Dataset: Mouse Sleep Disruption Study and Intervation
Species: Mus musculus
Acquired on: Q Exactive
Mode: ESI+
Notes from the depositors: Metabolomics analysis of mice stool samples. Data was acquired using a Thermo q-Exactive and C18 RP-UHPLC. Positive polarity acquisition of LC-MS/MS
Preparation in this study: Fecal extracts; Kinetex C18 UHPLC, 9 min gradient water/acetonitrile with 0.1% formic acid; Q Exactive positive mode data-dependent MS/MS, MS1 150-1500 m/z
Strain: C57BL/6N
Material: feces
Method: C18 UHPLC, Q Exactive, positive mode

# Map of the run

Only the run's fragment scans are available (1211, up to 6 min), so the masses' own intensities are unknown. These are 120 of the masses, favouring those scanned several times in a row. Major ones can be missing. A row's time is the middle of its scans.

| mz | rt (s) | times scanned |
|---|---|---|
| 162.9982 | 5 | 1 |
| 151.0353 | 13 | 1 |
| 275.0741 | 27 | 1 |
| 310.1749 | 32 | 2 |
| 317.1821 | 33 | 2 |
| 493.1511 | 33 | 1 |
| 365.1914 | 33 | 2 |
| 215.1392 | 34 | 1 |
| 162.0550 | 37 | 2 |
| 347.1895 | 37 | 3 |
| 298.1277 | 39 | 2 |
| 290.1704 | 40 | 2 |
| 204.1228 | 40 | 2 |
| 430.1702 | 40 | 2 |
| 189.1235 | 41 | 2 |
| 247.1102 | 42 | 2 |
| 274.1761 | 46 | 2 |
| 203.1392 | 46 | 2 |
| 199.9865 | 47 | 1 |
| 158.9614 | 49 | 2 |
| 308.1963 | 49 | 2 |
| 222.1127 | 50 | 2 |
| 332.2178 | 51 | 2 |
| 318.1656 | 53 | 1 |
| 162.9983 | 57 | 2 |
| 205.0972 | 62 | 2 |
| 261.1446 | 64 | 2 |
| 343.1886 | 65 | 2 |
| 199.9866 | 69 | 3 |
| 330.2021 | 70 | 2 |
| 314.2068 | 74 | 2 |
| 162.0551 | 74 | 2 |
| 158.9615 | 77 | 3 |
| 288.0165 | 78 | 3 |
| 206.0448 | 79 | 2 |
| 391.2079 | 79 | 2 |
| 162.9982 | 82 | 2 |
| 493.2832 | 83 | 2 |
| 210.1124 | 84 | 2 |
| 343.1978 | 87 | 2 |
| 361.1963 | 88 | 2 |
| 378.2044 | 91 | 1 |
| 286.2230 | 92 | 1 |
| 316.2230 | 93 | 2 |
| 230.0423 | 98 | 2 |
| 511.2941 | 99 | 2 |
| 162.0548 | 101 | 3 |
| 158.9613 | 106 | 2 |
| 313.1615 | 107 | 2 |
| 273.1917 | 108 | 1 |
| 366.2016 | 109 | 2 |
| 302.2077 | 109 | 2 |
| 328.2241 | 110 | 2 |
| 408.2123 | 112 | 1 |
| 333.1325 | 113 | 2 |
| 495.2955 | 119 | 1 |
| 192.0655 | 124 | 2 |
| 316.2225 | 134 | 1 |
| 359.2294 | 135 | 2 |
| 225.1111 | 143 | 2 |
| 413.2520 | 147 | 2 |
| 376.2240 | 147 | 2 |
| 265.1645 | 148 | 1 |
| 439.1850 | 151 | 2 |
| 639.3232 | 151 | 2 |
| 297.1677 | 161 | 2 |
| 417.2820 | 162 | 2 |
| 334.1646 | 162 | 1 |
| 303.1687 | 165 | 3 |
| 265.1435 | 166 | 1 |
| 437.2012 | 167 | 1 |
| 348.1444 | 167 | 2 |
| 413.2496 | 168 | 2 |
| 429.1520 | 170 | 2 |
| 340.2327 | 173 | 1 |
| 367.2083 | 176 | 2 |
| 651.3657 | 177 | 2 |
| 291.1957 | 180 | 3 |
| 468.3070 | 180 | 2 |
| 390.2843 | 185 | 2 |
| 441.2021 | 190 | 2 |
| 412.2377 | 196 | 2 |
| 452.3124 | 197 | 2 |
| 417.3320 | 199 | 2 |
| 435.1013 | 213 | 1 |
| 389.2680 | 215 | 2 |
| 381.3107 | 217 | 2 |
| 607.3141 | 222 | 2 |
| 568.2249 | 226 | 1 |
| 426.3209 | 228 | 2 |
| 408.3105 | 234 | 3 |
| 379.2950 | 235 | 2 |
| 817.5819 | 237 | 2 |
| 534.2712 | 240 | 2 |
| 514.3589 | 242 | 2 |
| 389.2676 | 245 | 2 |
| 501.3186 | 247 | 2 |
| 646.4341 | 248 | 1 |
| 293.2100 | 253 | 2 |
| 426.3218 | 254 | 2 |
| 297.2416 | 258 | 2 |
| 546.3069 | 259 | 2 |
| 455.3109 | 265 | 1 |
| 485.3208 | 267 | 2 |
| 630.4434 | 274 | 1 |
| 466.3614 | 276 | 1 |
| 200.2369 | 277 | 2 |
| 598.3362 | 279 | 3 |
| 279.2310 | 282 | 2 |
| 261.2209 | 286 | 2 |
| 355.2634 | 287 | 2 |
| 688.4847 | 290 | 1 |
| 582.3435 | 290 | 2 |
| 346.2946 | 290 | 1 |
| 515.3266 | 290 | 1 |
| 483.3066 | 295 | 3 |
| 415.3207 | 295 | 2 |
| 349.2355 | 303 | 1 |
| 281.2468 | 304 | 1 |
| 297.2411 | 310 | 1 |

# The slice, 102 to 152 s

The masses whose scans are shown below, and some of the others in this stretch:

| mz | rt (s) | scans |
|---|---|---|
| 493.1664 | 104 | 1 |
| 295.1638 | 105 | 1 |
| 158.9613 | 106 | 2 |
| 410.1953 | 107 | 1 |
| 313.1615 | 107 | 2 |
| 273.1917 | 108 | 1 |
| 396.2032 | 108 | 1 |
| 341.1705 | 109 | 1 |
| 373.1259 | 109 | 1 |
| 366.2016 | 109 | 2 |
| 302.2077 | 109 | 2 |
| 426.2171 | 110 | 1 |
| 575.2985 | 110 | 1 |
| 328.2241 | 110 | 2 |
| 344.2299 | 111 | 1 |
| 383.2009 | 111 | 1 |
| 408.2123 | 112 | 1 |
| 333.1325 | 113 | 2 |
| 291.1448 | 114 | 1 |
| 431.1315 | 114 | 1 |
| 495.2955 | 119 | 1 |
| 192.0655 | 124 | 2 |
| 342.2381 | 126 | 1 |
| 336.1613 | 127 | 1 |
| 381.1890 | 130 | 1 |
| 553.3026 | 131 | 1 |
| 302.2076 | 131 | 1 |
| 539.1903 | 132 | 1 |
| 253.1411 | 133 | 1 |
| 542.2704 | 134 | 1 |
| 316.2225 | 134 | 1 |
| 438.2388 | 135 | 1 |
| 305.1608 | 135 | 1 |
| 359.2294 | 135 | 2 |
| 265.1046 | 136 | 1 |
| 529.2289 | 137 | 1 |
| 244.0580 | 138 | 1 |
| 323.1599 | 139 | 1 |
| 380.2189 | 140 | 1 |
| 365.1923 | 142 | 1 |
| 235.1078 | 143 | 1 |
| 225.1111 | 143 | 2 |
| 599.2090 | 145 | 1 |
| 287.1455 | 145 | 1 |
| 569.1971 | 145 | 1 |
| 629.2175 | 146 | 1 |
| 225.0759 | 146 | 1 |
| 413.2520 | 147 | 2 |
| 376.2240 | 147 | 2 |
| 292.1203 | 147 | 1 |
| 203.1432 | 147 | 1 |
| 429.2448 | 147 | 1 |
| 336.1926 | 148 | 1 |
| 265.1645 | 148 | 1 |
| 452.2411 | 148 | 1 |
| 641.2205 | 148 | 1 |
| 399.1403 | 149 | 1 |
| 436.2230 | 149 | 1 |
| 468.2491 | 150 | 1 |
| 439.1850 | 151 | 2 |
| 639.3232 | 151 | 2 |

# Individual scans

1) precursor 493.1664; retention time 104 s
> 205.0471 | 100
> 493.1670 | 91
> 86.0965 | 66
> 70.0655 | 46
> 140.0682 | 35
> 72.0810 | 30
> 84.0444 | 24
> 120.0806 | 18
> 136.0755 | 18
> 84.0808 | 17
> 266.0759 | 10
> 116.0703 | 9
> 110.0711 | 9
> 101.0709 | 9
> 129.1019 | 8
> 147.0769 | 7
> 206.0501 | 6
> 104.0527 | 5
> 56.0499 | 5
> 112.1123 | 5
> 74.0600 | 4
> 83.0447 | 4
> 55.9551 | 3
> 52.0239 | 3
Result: Fragments with one fitting formula: 120.0806 C8H10N+, 116.0703 C5H10NO2+, 101.0709 C4H9N2O+, 86.0965 C5H12N+, 84.0808 C5H10N+, 84.0444 C4H6NO+, 72.0810 C4H10N+, 70.0655 C4H8N+, 56.0499 C3H6N+. Commonly read as 120.0806 (phenylalanine immonium), 86.0965 (leucine or isoleucine immonium), 84.0808 (lysine or pipecolate immonium), though other structures fit. No formula scored well. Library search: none.

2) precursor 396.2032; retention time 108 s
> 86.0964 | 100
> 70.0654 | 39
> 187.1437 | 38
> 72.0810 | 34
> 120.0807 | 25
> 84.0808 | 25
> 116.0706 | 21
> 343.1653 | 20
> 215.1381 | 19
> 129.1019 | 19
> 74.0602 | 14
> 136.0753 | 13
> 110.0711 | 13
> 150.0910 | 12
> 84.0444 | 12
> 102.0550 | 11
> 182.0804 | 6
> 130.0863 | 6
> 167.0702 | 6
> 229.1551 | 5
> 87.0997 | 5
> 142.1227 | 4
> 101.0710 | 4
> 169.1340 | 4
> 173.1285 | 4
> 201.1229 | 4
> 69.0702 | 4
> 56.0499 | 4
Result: Fragments with one fitting formula: 120.0807 C8H10N+, 116.0706 C5H10NO2+, 102.0550 C4H8NO2+, 86.0964 C5H12N+, 84.0808 C5H10N+, 84.0444 C4H6NO+, 74.0602 C3H8NO+, 72.0810 C4H10N+, 70.0654 C4H8N+. Commonly read as 120.0807 (phenylalanine immonium), 86.0964 (leucine or isoleucine immonium), 84.0808 (lysine or pipecolate immonium), though other structures fit. No formula scored well. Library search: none.

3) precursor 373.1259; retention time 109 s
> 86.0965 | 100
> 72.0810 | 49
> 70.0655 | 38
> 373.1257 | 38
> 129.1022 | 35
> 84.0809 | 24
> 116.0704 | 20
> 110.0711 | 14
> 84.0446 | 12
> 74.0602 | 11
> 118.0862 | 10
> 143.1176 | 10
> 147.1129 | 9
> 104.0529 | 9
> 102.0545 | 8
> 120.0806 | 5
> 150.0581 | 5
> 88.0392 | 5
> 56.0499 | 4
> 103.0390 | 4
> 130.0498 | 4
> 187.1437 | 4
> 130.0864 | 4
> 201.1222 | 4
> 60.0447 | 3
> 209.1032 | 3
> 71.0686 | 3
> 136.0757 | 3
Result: Fragments with one fitting formula: 120.0806 C8H10N+, 118.0862 C5H12NO2+, 116.0704 C5H10NO2+, 102.0545 C4H8NO2+, 86.0965 C5H12N+, 84.0809 C5H10N+, 84.0446 C4H6NO+, 74.0602 C3H8NO+, 72.0810 C4H10N+, 70.0655 C4H8N+. Commonly read as 86.0965 (leucine or isoleucine immonium), 84.0809 (lysine or pipecolate immonium), 70.0655 (proline immonium), though other structures fit. No formula scored well. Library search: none.

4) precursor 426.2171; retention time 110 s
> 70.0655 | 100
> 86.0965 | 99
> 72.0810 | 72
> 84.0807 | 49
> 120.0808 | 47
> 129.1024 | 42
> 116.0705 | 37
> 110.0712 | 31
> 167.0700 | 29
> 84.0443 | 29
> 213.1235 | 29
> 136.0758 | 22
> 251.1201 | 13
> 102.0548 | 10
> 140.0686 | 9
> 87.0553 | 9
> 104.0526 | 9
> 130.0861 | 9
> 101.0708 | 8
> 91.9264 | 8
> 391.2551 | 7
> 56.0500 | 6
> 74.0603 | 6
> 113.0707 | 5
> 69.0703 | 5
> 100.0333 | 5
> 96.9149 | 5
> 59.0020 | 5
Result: Fragments with one fitting formula: 120.0808 C8H10N+, 116.0705 C5H10NO2+, 113.0707 C5H9N2O+, 102.0548 C4H8NO2+, 101.0708 C4H9N2O+, 87.0553 C3H7N2O+, 86.0965 C5H12N+, 84.0807 C5H10N+, 84.0443 C4H6NO+, 74.0603 C3H8NO+, 72.0810 C4H10N+, 70.0655 C4H8N+, 69.0703 C5H9+, 56.0500 C3H6N+. Commonly read as 120.0808 (phenylalanine immonium), 86.0965 (leucine or isoleucine immonium), 84.0807 (lysine or pipecolate immonium), though other structures fit. No formula scored well. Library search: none.

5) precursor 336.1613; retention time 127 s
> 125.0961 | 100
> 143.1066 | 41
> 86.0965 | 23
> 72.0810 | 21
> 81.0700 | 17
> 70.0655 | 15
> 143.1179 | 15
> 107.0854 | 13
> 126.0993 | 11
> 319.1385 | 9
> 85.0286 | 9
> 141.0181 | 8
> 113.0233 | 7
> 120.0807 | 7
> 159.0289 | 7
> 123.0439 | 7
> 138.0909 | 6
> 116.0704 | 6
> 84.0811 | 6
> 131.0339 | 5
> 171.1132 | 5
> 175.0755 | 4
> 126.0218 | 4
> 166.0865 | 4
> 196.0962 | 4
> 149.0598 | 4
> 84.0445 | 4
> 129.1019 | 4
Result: Fragments with one fitting formula: 120.0807 C8H10N+, 116.0704 C5H10NO2+, 113.0233 C5H5O3+, 107.0854 C8H11+, 86.0965 C5H12N+, 85.0286 C4H5O2+, 84.0811 C5H10N+, 81.0700 C6H9+, 72.0810 C4H10N+, 70.0655 C4H8N+. Commonly read as 86.0965 (leucine or isoleucine immonium), 70.0655 (proline immonium), though other structures fit. No formula scored well. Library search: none.

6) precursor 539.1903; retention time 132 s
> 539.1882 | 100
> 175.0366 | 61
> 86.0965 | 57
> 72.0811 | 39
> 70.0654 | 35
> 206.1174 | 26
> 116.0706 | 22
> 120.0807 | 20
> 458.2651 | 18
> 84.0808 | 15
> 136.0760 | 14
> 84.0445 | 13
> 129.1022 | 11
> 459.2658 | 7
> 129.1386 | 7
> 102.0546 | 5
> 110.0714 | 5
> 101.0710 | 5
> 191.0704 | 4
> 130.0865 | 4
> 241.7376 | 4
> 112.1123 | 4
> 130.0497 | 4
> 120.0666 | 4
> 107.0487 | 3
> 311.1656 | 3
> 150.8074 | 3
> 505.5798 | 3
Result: Fragments with one fitting formula: 130.0497 C5H8NO3+, 129.1386 C7H17N2+, 120.0807 C8H10N+, 116.0706 C5H10NO2+, 112.1123 C7H14N+, 102.0546 C4H8NO2+, 101.0710 C4H9N2O+, 86.0965 C5H12N+, 84.0808 C5H10N+, 84.0445 C4H6NO+, 72.0811 C4H10N+, 70.0654 C4H8N+. Commonly read as 120.0807 (phenylalanine immonium), 86.0965 (leucine or isoleucine immonium), 84.0808 (lysine or pipecolate immonium), though other structures fit. No formula scored well. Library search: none.

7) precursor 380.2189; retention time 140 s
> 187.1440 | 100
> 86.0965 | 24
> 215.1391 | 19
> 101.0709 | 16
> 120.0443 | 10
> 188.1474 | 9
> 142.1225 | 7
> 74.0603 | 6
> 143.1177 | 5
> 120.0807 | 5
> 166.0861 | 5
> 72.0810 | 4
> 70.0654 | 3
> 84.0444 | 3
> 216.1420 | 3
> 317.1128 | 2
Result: Likely formula C19H29N3O5 ([M+H]+, ion C19H30N3O5+). Estimated probability 1.00. Likely class: Polypeptides.
Structure candidates for C19H29N3O5 [M+H]+, most likely first: Thr-Ile-Phe, CCC(C)C(NC(=O)C(N)C(C)O)C(=O)NC(Cc1ccccc1)C(=O)O, p=44%; Thr-Leu-Phe, CC(C)CC(NC(=O)C(N)C(C)O)C(=O)NC(Cc1ccccc1)C(=O)O, p=7%; not listed, p=49%
Annotated peaks: 215.1391 C10H19N2O3+; 187.1440 C9H19N2O2+; 166.0861 C9H12NO2+; 143.1177 C7H15N2O+; 142.1225 C8H16NO+; 120.0807 C8H10N+; 120.0443 C7H6NO+; 101.0709 C4H9N2O+; 86.0965 C5H12N+; 74.0603 C3H8NO+

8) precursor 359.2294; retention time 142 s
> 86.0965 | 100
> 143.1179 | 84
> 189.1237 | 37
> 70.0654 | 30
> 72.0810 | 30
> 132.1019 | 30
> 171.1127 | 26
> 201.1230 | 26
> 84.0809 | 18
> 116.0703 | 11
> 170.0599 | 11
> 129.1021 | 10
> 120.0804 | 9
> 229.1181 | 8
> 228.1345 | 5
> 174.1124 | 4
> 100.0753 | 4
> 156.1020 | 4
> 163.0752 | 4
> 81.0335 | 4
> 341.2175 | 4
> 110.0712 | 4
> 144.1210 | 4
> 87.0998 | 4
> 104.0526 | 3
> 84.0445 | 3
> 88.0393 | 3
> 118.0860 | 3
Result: Likely formula C16H30N4O5 ([M+H]+, ion C16H31N4O5+). Estimated probability 0.96.
Annotated peaks: 341.2175 C16H29N4O4+ (loss of H2O); 229.1181 C10H17N2O4+; 228.1345 C10H18N3O3+; 201.1230 C9H17N2O3+; 189.1237 C8H17N2O3+; 174.1124 C8H16NO3+; 171.1127 C8H15N2O2+; 170.0599 C11H8NO+; 163.0752 C10H11O2+; 156.1020 C8H14NO2+; 143.1179 C7H15N2O+; 132.1019 C6H14NO2+; 129.1021 C6H13N2O+; 120.0804 C8H10N+; 116.0703 C5H10NO2+; 100.0753 C5H10NO+; 86.0965 C5H12N+; 84.0809 C5H10N+; 81.0335 C5H5O+; 72.0810 C4H10N+; 70.0654 C4H8N+

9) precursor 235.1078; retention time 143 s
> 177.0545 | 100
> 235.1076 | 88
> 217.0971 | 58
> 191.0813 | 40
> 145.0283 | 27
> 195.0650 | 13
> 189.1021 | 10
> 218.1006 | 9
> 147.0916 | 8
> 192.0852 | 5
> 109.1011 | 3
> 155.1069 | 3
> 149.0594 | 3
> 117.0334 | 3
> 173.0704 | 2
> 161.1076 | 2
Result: Ion formula C12H15N2O3+; adduct and structure open. Estimated probability 1.00.
Annotated peaks: 235.1076 C12H15N2O3+ (precursor); 217.0971 C12H13N2O2+ (loss of H2O); 191.0813 C10H11N2O2+ (loss of C2H4O); 189.1021 C11H13N2O+ (loss of CH2O2); 177.0545 C10H9O3+ (loss of C2H6N2); 147.0916 C9H11N2+ (loss of C3H4O3); 145.0283 C9H5O2+ (loss of C3H10N2O)

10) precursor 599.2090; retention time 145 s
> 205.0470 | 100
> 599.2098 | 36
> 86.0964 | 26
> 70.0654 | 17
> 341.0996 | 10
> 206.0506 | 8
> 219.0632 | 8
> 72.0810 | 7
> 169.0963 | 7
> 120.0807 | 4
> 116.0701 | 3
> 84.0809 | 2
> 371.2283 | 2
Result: Fragments with one fitting formula: 86.0964 C5H12N+, 72.0810 C4H10N+, 70.0654 C4H8N+. Commonly read as 86.0964 (leucine or isoleucine immonium), 70.0654 (proline immonium), though other structures fit. No formula scored well. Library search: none.

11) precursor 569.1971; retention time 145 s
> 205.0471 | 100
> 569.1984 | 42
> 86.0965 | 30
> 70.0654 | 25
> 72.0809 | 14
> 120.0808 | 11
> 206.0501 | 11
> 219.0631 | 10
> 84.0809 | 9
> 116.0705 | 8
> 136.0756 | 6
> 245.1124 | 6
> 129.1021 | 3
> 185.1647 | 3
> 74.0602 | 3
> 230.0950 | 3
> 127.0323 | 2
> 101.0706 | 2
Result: Fragments with one fitting formula: 120.0808 C8H10N+, 116.0705 C5H10NO2+, 86.0965 C5H12N+, 84.0809 C5H10N+, 72.0809 C4H10N+, 70.0654 C4H8N+. Commonly read as 86.0965 (leucine or isoleucine immonium), 70.0654 (proline immonium), though other structures fit. No formula scored well. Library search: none.

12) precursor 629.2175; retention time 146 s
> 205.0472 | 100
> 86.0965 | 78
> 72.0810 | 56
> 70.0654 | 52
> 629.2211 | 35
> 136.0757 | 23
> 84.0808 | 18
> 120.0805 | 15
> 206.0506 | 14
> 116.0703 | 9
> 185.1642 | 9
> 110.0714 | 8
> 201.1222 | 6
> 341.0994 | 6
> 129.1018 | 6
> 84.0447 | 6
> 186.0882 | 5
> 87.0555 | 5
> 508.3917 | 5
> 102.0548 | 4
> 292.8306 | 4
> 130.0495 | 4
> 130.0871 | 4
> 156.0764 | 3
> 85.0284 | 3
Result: Fragments with one fitting formula: 120.0805 C8H10N+, 116.0703 C5H10NO2+, 86.0965 C5H12N+, 84.0808 C5H10N+, 84.0447 C4H6NO+, 72.0810 C4H10N+, 70.0654 C4H8N+. Commonly read as 86.0965 (leucine or isoleucine immonium), 84.0808 (lysine or pipecolate immonium), 70.0654 (proline immonium), though other structures fit. No formula scored well. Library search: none.

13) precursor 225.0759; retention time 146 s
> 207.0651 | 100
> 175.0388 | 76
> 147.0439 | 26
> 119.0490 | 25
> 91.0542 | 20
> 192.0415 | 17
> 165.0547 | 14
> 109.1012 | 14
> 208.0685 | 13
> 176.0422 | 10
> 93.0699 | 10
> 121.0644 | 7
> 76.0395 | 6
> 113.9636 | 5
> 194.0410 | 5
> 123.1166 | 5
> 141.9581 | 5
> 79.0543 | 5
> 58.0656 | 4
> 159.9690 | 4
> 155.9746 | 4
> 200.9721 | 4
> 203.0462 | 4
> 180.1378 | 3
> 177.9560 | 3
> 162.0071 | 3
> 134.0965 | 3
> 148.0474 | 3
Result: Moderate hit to Sinapic acid, COc1cc(C=CC(=O)O)cc(OC)c1O; C11H12O5 as [M+H]+. The formula is firmer than the structure.
Annotated peaks: 207.0651 C11H11O4+ (loss of H2O); 192.0415 C10H8O4+•; 175.0388 C10H7O3+; 165.0547 C9H9O3+ (loss of C2H4O2); 147.0439 C9H7O2+ (loss of C2H6O3); 119.0490 C8H7O+; 93.0699 C7H9+; 91.0542 C7H7+

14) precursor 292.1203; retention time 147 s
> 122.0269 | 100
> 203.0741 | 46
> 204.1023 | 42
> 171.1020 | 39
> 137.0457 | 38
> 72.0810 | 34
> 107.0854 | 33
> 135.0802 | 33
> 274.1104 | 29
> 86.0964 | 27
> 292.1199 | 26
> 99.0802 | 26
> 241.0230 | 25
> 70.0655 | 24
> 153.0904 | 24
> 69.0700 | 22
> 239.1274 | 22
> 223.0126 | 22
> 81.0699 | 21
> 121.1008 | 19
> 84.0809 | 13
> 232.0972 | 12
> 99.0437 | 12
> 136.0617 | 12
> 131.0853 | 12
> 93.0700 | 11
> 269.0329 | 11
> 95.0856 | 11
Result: Neutral losses: H2O to 274.1104. Ranked ion formulas (unconfirmed): C12H22NO5S+, score 0.70. If right, neutral C12H21NO5S, [M+H]+. If C12H22NO5S+: fragments: 274.1104 C12H20NO4S+, 204.1023 C12H14NO2+, 203.0741 C9H15O3S+, 171.1020 C9H15O3+, 153.0904 C9H13O2+, 135.0802 C9H11O+, 131.0853 C10H11+, 122.0269 C3H8NO2S+, 121.1008 C9H13+, 107.0854 C8H11+, 99.0802 C6H11O+, 99.0437 C5H7O2+, 95.0856 C7H11+, 93.0700 C7H9+, 86.0964 C5H12N+, 84.0809 C5H10N+, 81.0699 C6H9+, 72.0810 C4H10N+, 70.0655 C4H8N+, 69.0700 C5H9+. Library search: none.

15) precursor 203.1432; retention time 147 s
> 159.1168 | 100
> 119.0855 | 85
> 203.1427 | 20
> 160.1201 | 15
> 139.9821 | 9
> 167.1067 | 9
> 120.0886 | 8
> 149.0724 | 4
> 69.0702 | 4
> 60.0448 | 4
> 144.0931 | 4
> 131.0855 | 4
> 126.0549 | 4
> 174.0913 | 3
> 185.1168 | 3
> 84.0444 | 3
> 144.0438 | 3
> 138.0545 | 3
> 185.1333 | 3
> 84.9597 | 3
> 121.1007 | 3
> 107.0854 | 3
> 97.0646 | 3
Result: Ion formula C14H19O+; adduct and structure open. Estimated probability 0.99.
Annotated peaks: 203.1427 C14H19O+ (precursor); 159.1168 C12H15+ (loss of C2H4O); 119.0855 C9H11+ (loss of C5H8O); 69.0702 C5H9+

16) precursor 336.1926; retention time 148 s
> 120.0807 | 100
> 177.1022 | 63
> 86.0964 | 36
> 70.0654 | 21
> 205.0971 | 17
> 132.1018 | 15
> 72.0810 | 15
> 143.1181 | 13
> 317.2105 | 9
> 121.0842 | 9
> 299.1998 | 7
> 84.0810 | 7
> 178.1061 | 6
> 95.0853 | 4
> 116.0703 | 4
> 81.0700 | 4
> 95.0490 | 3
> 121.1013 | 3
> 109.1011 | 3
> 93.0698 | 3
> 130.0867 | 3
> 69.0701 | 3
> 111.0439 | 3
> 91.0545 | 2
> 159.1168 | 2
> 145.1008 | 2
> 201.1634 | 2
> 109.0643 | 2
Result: [M+H]+ of C17H25N3O4; a weak lead is Gly-Leu-Phe, CC(C)CC(NC(=O)CN)C(=O)NC(Cc1ccccc1)C(=O)O or something close to it. Estimated probability 0.51.
Structure candidates for C17H25N3O4 [M+H]+, most likely first: Gly-Leu-Phe, CC(C)CC(NC(=O)CN)C(=O)NC(Cc1ccccc1)C(=O)O, p=29%; Gly-Phe-Leu, CC(C)CC(NC(=O)C(Cc1ccccc1)NC(=O)CN)C(=O)O, p=5%; Gly-Phe-Ile, CCC(C)C(NC(=O)C(Cc1ccccc1)NC(=O)CN)C(=O)O, p=5%; Gly-Ile-Phe, CCC(C)C(NC(=O)CN)C(=O)NC(Cc1ccccc1)C(=O)O, p=5%; not listed, p=56%
Annotated peaks: 205.0971 C11H13N2O2+; 177.1022 C10H13N2O+; 143.1181 C7H15N2O+; 132.1018 C6H14NO2+; 120.0807 C8H10N+; 86.0964 C5H12N+; 84.0810 C5H10N+; 72.0810 C4H10N+; 70.0654 C4H8N+

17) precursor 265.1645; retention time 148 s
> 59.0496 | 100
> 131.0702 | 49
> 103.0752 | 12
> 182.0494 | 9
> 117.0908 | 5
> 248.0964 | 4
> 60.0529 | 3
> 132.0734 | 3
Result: Likely formula C12H24O6 ([M+H]+, ion C12H25O6+). Estimated probability 0.99.
Structure candidates for C12H24O6 [M+H]+, most likely first: CC(O)COC(C)COC(C)COC(C)C(=O)O (in silico), p=16%; 2-[2-(2-hydroxypropoxy)propoxy]propyl 2-hydroxypropanoate, CC(O)COC(C)COC(C)COC(=O)C(C)O, p=11%; CC(CO)OCC(C)OCC(C)OCC(O)C=O, p=3%; not listed, p=70%
Annotated peaks: 131.0702 C6H11O3+; 117.0908 C6H13O2+; 103.0752 C5H11O2+; 59.0496 C3H7O+

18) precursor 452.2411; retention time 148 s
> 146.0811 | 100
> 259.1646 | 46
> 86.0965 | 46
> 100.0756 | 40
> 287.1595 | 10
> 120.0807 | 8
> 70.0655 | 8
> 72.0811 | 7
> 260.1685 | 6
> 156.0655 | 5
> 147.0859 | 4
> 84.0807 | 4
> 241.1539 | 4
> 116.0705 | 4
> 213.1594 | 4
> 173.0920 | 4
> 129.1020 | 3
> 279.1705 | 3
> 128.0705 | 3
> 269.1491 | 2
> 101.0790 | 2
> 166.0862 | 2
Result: Fragments with one fitting formula: 146.0811 C6H12NO3+, 120.0807 C8H10N+, 86.0965 C5H12N+, 72.0811 C4H10N+, 70.0655 C4H8N+. Commonly read as 86.0965 (leucine or isoleucine immonium), though other structures fit. No formula scored well. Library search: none.

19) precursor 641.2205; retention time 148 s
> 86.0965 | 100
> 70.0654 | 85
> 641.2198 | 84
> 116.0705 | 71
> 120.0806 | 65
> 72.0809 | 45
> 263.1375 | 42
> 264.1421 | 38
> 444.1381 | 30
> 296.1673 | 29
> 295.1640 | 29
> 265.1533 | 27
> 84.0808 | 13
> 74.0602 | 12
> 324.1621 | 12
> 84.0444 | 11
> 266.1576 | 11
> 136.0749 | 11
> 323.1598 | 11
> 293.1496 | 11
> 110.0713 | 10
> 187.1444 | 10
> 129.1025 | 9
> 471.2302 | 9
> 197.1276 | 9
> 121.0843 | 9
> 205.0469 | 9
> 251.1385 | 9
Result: Fragments with one fitting formula: 120.0806 C8H10N+, 116.0705 C5H10NO2+, 86.0965 C5H12N+, 84.0808 C5H10N+, 84.0444 C4H6NO+, 74.0602 C3H8NO+, 72.0809 C4H10N+, 70.0654 C4H8N+. Commonly read as 120.0806 (phenylalanine immonium), 86.0965 (leucine or isoleucine immonium), 70.0654 (proline immonium), though other structures fit. No formula scored well. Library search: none.

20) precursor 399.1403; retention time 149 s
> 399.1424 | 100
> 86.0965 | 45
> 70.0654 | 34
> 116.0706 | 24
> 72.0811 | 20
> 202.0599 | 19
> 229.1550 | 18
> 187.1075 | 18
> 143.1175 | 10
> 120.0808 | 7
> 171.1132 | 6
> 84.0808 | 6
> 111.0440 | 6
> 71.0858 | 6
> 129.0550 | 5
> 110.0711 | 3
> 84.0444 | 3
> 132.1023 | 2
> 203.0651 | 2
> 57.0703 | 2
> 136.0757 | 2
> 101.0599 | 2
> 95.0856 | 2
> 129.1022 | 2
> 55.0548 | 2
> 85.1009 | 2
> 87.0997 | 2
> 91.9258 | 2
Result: Fragments with one fitting formula: 120.0808 C8H10N+, 116.0706 C5H10NO2+, 86.0965 C5H12N+, 84.0808 C5H10N+, 84.0444 C4H6NO+, 72.0811 C4H10N+, 71.0858 C5H11+, 70.0654 C4H8N+. Commonly read as 86.0965 (leucine or isoleucine immonium), 70.0654 (proline immonium), though other structures fit. Ranked ion formulas (unconfirmed): C18H27N2O4S2+, score 0.08. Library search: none.

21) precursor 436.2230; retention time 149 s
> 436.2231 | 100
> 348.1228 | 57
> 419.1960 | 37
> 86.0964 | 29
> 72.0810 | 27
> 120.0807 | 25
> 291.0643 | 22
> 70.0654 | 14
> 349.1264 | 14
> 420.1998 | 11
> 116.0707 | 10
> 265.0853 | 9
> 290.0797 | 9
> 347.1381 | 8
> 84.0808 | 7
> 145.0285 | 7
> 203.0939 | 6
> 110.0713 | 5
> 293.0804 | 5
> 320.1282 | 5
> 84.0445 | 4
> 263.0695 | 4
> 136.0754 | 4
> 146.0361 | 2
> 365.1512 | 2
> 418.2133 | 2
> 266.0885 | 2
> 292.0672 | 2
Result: Likely formula C25H29N3O4 ([M+H]+, ion C25H30N3O4+). Estimated probability 0.89.
Structure candidates for C25H29N3O4 [M+H]+, most likely first: Cadabicine, O=C1C=Cc2ccc(O)c(c2)Oc2ccc(cc2)C=CC(=O)NCCCNCCCCN1, p=22%; O=C1C=Cc2ccc(cc2)Oc2cc(ccc2O)C=CC(=O)NCCCNCCCCN1 (in silico), p=6%; not listed, p=72%
Annotated peaks: 436.2231 C25H30N3O4+ (precursor); 419.1960 C25H27N2O4+ (loss of NH3); 418.2133 C25H28N3O3+ (loss of H2O); 365.1512 C21H21N2O4+ (loss of C4H9N); 348.1228 C21H18NO4+ (loss of C4H12N2); 347.1381 C21H19N2O3+ (loss of C4H11NO); 320.1282 C20H18NO3+; 293.0804 C18H13O4+; 291.0643 C18H11O4+; 290.0797 C18H12NO3+; 265.0853 C17H13O3+; 263.0695 C17H11O3+; 203.0939 C12H13NO2+•; 145.0285 C9H5O2+; 136.0754 C8H10NO+; 120.0807 C8H10N+; 116.0707 C5H10NO2+; 110.0713 C5H8N3+; 86.0964 C5H12N+; 84.0808 C5H10N+; 84.0445 C4H6NO+; 72.0810 C4H10N+; 70.0654 C4H8N+

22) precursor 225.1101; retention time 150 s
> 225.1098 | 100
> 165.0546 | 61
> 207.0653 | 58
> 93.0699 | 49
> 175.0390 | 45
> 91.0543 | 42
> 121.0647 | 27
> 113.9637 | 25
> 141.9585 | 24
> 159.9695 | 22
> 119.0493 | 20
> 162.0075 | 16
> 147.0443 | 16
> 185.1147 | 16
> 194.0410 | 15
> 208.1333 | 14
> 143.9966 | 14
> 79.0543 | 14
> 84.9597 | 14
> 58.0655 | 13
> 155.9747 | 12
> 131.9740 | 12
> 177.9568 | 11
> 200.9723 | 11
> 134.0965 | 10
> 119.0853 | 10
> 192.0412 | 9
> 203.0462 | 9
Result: Best ion formula, uncertain: C10H18NaO4+. The call may need more than this one scan.

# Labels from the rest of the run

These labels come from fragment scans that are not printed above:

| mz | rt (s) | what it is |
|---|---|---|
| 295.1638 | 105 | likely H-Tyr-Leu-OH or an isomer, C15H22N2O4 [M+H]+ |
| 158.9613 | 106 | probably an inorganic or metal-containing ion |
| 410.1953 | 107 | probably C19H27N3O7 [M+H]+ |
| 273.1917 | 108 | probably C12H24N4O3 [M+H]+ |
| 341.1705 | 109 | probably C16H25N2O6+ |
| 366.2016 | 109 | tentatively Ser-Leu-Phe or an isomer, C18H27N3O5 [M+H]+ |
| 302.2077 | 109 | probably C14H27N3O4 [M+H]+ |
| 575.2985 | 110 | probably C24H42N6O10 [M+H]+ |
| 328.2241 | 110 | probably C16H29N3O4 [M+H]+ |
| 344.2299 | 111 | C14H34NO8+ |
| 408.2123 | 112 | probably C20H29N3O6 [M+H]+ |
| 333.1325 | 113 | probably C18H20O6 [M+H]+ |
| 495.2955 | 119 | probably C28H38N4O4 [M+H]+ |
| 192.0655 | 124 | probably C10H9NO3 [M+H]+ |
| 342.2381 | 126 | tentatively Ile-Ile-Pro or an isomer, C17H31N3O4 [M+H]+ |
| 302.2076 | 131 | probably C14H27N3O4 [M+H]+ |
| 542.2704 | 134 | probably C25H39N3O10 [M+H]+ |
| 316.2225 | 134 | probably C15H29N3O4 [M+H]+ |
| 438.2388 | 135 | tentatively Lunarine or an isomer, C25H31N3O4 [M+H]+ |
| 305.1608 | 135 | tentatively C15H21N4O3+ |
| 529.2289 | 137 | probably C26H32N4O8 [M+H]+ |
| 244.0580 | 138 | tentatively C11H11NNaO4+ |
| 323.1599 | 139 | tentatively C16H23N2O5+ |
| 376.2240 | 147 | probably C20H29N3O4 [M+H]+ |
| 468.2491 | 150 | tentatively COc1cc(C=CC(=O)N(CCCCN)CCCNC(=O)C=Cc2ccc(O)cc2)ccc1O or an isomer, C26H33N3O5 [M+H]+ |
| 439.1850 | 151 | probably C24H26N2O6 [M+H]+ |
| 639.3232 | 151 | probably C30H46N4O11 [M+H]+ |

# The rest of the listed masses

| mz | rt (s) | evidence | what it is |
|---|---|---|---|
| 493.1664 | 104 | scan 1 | unlabelled |
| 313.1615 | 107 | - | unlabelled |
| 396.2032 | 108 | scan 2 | unlabelled |
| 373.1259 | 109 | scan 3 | unlabelled |
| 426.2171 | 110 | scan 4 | unlabelled |
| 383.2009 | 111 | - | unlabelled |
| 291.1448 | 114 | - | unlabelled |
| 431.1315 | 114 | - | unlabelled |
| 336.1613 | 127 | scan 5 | unlabelled |
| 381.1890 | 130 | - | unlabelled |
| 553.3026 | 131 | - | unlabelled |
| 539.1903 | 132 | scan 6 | unlabelled |
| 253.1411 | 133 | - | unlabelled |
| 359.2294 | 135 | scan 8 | probably C16H30N4O5 [M+H]+ |
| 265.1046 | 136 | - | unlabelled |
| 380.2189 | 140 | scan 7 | probably C19H29N3O5 [M+H]+ |
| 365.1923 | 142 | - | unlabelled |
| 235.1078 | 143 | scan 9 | C12H15N2O3+ |
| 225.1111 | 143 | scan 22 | tentatively C10H18NaO4+ |
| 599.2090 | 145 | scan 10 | unlabelled |
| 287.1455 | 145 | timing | probably [M+Na]+ of the molecule that gives 265.1645 (C12H24O6) |
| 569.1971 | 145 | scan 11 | unlabelled |
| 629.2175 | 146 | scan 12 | unlabelled |
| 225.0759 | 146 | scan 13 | tentatively Sinapic acid or an isomer, C11H12O5 [M+H]+ |
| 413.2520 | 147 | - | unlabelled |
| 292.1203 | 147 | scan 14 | unlabelled |
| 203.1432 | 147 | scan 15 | C14H19O+ |
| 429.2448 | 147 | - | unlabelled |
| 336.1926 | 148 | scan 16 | tentatively Gly-Leu-Phe or an isomer, C17H25N3O4 [M+H]+ |
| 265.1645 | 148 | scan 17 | probably C12H24O6 [M+H]+ |
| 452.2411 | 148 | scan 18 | unlabelled |
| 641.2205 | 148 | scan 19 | unlabelled |
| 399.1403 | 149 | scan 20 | unlabelled |
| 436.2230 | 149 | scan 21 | probably C25H29N3O4 [M+H]+ |

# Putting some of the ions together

- At 148 s, 2 masses probably come from one molecule, C12H24O6: 265.1645 [M+H]+ and 287.1455 [M+Na]+.